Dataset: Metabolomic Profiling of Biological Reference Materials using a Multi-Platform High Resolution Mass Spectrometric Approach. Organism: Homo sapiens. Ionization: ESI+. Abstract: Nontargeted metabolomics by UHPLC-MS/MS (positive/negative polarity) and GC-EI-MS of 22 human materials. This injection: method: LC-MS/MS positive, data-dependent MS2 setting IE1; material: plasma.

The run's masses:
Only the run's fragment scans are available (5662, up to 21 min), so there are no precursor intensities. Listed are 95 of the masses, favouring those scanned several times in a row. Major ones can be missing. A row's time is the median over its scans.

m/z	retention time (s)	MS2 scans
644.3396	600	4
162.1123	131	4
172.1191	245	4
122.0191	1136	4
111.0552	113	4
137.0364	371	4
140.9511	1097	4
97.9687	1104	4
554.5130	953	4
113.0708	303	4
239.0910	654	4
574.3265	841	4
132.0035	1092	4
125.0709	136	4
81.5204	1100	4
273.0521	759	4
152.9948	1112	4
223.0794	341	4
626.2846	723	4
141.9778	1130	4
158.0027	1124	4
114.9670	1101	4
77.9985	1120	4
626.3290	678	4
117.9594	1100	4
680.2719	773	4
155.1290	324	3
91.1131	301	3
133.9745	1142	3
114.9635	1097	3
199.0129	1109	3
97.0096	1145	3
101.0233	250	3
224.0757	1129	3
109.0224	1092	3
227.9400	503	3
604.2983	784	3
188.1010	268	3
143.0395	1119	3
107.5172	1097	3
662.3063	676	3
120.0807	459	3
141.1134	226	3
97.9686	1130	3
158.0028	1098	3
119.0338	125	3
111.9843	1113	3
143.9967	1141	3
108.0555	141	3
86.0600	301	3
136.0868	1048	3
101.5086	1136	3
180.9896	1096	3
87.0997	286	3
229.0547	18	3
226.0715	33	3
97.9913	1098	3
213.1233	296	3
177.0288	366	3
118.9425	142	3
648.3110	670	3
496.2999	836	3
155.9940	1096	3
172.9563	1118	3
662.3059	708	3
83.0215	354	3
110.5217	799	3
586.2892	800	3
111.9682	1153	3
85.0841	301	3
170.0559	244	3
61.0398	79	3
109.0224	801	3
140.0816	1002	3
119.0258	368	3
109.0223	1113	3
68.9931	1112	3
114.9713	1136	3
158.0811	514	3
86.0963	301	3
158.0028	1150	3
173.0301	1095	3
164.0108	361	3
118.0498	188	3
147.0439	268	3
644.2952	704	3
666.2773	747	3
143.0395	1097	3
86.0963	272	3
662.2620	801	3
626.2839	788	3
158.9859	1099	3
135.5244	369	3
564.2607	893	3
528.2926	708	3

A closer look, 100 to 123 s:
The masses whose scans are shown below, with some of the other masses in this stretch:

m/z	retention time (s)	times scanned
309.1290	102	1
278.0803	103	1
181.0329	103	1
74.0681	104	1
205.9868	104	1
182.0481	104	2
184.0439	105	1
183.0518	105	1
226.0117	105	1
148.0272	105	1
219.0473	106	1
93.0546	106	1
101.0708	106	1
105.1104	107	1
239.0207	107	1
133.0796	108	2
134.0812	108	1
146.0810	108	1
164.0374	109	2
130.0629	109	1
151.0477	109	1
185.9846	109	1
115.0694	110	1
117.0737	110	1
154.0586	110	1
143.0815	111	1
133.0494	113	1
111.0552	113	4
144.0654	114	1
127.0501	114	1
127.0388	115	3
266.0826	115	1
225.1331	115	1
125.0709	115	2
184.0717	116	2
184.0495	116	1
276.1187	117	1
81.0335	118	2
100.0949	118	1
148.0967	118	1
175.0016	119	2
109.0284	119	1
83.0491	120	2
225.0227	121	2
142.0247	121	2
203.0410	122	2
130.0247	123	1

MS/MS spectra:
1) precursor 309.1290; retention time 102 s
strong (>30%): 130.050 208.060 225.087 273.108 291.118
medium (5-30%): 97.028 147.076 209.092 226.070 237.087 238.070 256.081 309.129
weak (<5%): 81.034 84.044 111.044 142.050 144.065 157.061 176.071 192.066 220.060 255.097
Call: Likely formula C11H20N2O8 ([M+H]+, ion C11H21N2O8+). Class: Carboxylic acids and derivatives.
Ranked candidates for C11H20N2O8 [M+H]+: NC(=O)CCC(NCC(=O)C(O)C(O)C(O)CO)C(=O)O (45%) | NC(=O)CCC(NC(C=O)C(O)C(O)C(O)CO)C(=O)O (in silico) (3%) | other (52%)
Peaks: 81.034: C5H5O+ | 84.044: C4H6NO+ | 97.028: C5H5O2+ | 130.050: C5H8NO3+ | 142.050: C6H8NO3+ | 147.076: C5H11N2O3+ | 157.061: C6H9N2O3+ | 192.066: C10H10NO3+ | 208.060: C10H10NO4+ | 209.092: C10H13N2O3+ | 225.087: C10H13N2O4+ | 226.070: C10H12NO5+ | 237.087: C11H13N2O4+ | 238.070: C11H12NO5+ | 255.097: C11H15N2O5+ (3 H2O lost) | 256.081: C11H14NO6+ (2 H2O + NH3 lost) | 273.108: C11H17N2O6+ (2 H2O lost) | 291.118: C11H19N2O7+ (H2O lost) | 309.129: C11H21N2O8+ precursor

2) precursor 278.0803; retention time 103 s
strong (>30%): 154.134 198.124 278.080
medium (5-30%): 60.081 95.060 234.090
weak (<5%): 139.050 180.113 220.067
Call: Likely formula C9H16N3O5S ([M]+, ion C9H16N3O5S+). Class: Carboxylic acids and derivatives.
Ranked candidates: C[N+](C)(C)C(Cc1cnc(S(=O)(=O)O)[nH]1)C(=O)[O-] as [M]+ (15%) | C[N+](C)(C)C(Cc1cn(S(=O)(=O)O)cn1)C(=O)O as [M]+ (in silico) (9%) | other (76%)
Peaks: 60.081: C3H10N+ | 95.060: C5H7N2+ | 154.134: C8H16N3+ | 198.124: C9H16N3O2+ (SO3 lost) | 234.090: C8H16N3O3S+ (CO2 lost) | 278.080: C9H16N3O5S+ precursor

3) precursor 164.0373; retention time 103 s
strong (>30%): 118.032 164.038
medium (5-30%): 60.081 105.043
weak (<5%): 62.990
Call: The ion is C5H10NO3S+. Class: Carboxylic acids and derivatives.
Ranked candidates for C5H9NO3S [M+H]+: 1-oxo-1,4-thiazinane-3-carboxylic acid, O=C(O)C1C[S+]([O-])CCN1 (7%) | 2-amino-4-formylsulfanylbutanoic acid, NC(CCSC=O)C(=O)O (5%) | other (88%)
Peaks: 60.081: C3H10N+ | 118.032: C4H8NOS+ (CH2O2 lost) | 164.038: C5H10NO3S+ precursor

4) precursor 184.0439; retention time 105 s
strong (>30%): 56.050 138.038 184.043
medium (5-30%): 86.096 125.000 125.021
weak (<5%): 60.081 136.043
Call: Precursor loses CH2O2 to 138.038. Low-mass fragments fit 56.050 C3H6N+. No formula scored well. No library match.

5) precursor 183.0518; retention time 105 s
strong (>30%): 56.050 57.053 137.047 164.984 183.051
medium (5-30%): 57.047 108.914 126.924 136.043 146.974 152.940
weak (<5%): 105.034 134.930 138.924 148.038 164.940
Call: The ion is C5H12NO4S+. What was isolated is the M+1 isotope of that ion.

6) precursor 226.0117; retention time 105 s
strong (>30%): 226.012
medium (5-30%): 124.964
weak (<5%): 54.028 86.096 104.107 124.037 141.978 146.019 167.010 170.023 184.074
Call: No formula scored well. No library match.

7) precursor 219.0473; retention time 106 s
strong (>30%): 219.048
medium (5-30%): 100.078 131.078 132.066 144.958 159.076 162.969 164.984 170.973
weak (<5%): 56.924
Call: No formula scored well. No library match.

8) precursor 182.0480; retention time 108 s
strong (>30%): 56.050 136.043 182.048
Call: Likely methionine sulfone, CS(=O)(=O)CCC(N)C(=O)O or a close isomer (C5H11NO4S, [M+H]+). Class: Carboxylic acids and derivatives.
Ranked candidates for C5H11NO4S [M+H]+: methionine sulfone, CS(=O)(=O)CCC(N)C(=O)O (47%) | other (53%)
Peaks: 56.050: C3H6N+ | 136.043: C4H10NO2S+ (CH2O2 lost) | 182.048: C5H12NO4S+ precursor

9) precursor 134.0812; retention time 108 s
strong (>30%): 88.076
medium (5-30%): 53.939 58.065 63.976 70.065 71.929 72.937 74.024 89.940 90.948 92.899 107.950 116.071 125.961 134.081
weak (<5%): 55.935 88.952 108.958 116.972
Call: Likely formula C5H11NO3 ([M+H]+, ion C5H12NO3+). Class: Carboxylic acids and derivatives.
Ranked candidates for C5H11NO3 [M+H]+: 2-Amino-4-hydroxy-3-methylbutanoic acid, CC(CO)C(N)C(=O)O (42%) | other (58%)
Peaks: 58.065: C3H8N+ (C2H4O3 lost) | 70.065: C4H8N+ (CH2O2 + H2O lost) | 74.024: C2H4NO2+ (C3H8O lost) | 88.076: C4H10NO+ (CH2O2 lost) | 116.071: C5H10NO2+ (H2O lost) | 134.081: C5H12NO3+ precursor

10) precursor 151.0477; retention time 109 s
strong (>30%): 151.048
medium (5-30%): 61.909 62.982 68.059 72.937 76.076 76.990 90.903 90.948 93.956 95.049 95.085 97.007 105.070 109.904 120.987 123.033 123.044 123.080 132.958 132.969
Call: The ion is C5H8N2NaO2+. This ion alone may not settle the call.

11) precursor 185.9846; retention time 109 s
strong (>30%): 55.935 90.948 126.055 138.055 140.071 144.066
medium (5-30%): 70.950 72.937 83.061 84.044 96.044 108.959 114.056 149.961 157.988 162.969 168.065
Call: No formula scored well. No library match.

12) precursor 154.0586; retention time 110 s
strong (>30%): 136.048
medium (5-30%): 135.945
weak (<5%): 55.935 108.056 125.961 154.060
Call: Likely formula C4H9N3O2 ([M+Na]+, ion C4H9N3NaO2+). Class: Carboxylic acids and derivatives.
Ranked candidates for C4H9N3O2 [M+Na]+: Creatine, CN(CC(=O)O)C(=N)N (22%) | 2-carbamimidamidopropanoic acid, CC(NC(=N)N)C(=O)O (19%) | other (59%)
Peaks: 136.048: C4H7N3NaO+ (H2O lost) | 154.060: C4H9N3NaO2+ precursor

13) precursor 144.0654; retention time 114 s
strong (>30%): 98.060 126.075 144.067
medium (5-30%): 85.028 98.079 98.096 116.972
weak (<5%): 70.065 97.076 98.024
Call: The ion is C6H10NO3+.

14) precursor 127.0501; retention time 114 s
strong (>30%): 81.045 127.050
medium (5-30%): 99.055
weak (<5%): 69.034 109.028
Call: Likely formula C5H6N2O2 ([M+H]+, ion C5H7N2O2+).
Ranked candidates for C5H6N2O2 [M+H]+: 4-imidazoleacetic acid, O=C(O)Cc1cnc[nH]1 (38%) | 4,5-dihydropyrimidine-4-carboxylic acid, O=C(O)C1CC=NC=N1 (7%) | other (55%)
Peaks: 81.045: C4H5N2+ (CH2O2 lost) | 99.055: C4H7N2O+ (CO lost) | 127.050: C5H7N2O2+ precursor

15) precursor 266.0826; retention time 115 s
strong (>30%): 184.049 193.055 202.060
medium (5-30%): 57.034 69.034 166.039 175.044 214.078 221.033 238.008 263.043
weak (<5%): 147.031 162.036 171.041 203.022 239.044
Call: Low-mass fragments fit 69.034 C4H5O+, 57.034 C3H5O+. No formula scored well. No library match.

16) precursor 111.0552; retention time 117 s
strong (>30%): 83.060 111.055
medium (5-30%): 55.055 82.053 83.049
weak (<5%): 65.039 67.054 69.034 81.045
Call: [M+H]+ of C5H6N2O, probably Imidazole-4-acetaldehyde, O=CCc1c[nH]cn1. Class: Azoles.
Ranked candidates for C5H6N2O [M+H]+: Imidazole-4-acetaldehyde, O=CCc1c[nH]cn1 (71%) | 1,2-dihydropyrazine-2-carbaldehyde, O=CC1C=NC=CN1 (4%) | other (25%)
Peaks: 55.055: C4H7+ (CN2O lost) | 69.034: C4H5O+ (CH2N2 lost) | 83.060: C4H7N2+ (CO lost) | 111.055: C5H7N2O+ precursor

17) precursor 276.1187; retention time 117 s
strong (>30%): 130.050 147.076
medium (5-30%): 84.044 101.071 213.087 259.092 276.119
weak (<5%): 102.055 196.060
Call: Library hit: gamma-Glutamylglutamine; C10H17N3O6; [M+H]+; N=C(O)CCC(N=C(O)CCC(N)C(=O)O)C(=O)O. Could also be Glu-Gln (NC(=O)CCC(NC(=O)C(N)CCC(=O)O)C(=O)O). (Organic acids and derivatives > Carboxylic acids and derivatives).
Peaks: 84.044: C4H6NO+ | 101.071: C4H9N2O+ | 102.055: C4H8NO2+ | 130.050: C5H8NO3+ | 147.076: C5H11N2O3+ | 196.060: C9H10NO4+ | 213.087: C9H13N2O4+ (CH5NO2 lost) | 259.092: C10H15N2O6+ (NH3 lost) | 276.119: C10H18N3O6+ precursor

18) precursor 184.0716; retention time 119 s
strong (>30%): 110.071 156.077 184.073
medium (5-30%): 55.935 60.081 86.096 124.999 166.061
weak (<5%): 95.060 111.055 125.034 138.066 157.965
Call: The ion is C7H10N3O3+. Class: Carboxylic acids and derivatives.
Peaks: 110.071: C5H8N3+ (C2H2O3 lost) | 125.034: C5H5N2O2+ (C2H5NO lost) | 138.066: C6H8N3O+ (CH2O2 lost) | 156.077: C6H10N3O2+ (CO lost) | 166.061: C7H8N3O2+ (H2O lost) | 184.073: C7H10N3O3+ precursor

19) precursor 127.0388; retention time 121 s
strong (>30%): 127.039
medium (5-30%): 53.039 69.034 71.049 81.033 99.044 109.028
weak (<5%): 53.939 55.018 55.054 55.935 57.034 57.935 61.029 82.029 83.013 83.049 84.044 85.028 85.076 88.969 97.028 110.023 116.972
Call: The ion is C6H7O3+.
Peaks: 53.039: C4H5+ (C2H2O3 lost) | 55.018: C3H3O+ (C3H4O2 lost) | 55.054: C4H7+ (C2O3 lost) | 57.034: C3H5O+ (C3H2O2 lost) | 61.029: C2H5O2+ (C4H2O lost) | 69.034: C4H5O+ (C2H2O2 lost) | 71.049: C4H7O+ (C2O2 lost) | 81.033: C5H5O+ (CH2O2 lost) | 83.013: C4H3O2+ (C2H4O lost) | 83.049: C5H7O+ (CO2 lost) | 85.028: C4H5O2+ (C2H2O lost) | 97.028: C5H5O2+ (CH2O lost) | 99.044: C5H7O2+ (CO lost) | 109.028: C6H5O2+ (H2O lost) | 127.039: C6H7O3+ precursor

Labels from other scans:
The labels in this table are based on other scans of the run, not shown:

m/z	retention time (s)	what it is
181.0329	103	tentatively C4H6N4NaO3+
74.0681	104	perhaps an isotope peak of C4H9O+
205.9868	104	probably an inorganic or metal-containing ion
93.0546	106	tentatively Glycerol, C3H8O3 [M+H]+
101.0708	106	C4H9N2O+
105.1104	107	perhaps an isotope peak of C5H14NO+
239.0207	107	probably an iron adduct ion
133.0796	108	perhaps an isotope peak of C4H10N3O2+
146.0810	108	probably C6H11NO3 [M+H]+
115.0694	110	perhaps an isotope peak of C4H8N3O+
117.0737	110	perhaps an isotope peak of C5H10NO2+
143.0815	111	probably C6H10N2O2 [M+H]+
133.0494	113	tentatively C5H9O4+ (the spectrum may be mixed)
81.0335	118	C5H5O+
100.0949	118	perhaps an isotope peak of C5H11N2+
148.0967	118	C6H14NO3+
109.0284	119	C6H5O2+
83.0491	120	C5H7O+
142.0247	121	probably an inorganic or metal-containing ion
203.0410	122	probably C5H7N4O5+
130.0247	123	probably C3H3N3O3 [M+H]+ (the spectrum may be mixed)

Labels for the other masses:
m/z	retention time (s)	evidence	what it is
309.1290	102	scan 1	probably C11H20N2O8 [M+H]+
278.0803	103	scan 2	probably C9H16N3O5S [M]+
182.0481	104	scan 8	likely methionine sulfone or an isomer, C5H11NO4S [M+H]+
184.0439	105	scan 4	unlabelled
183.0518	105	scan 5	perhaps an isotope peak of C5H12NO4S+
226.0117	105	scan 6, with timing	probably [M+2Na-H]+ of the molecule that gives 182.0481 (likely methionine sulfone or an isomer)
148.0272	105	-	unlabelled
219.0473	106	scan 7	unlabelled
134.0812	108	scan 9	probably C5H11NO3 [M+H]+
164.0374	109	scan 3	C5H10NO3S+
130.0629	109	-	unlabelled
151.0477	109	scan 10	probably C5H8N2NaO2+
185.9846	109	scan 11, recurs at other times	unlabelled (perhaps background, or a peak's tail)
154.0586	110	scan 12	probably C4H9N3O2 [M+Na]+
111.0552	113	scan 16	likely Imidazole-4-acetaldehyde, C5H6N2O [M+H]+
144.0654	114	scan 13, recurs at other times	probably C6H10NO3+ (perhaps background, or a peak's tail)
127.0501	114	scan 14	probably C5H6N2O2 [M+H]+
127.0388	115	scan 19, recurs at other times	C6H7O3+ (perhaps background, or a peak's tail)
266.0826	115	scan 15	unlabelled
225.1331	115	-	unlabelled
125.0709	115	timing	probably [M+H-H2O]+ of the molecule that gives 143.0815 (C6H10N2O2)
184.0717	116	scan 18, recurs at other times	C7H10N3O3+ (perhaps background, or a peak's tail)
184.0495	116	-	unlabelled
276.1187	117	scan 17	putatively gamma-Glutamylglutamine or an isomer, C10H17N3O6 [M+H]+
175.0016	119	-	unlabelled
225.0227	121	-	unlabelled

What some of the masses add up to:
- At 104 s, 2 masses probably come from one molecule, likely methionine sulfone or an isomer (C5H11NO4S): 182.0481 [M+H]+ and 226.0117 [M+2Na-H]+.
- At 111 s, 2 masses probably come from one molecule, C6H10N2O2: 143.0815 [M+H]+ and 125.0709 [M+H-H2O]+.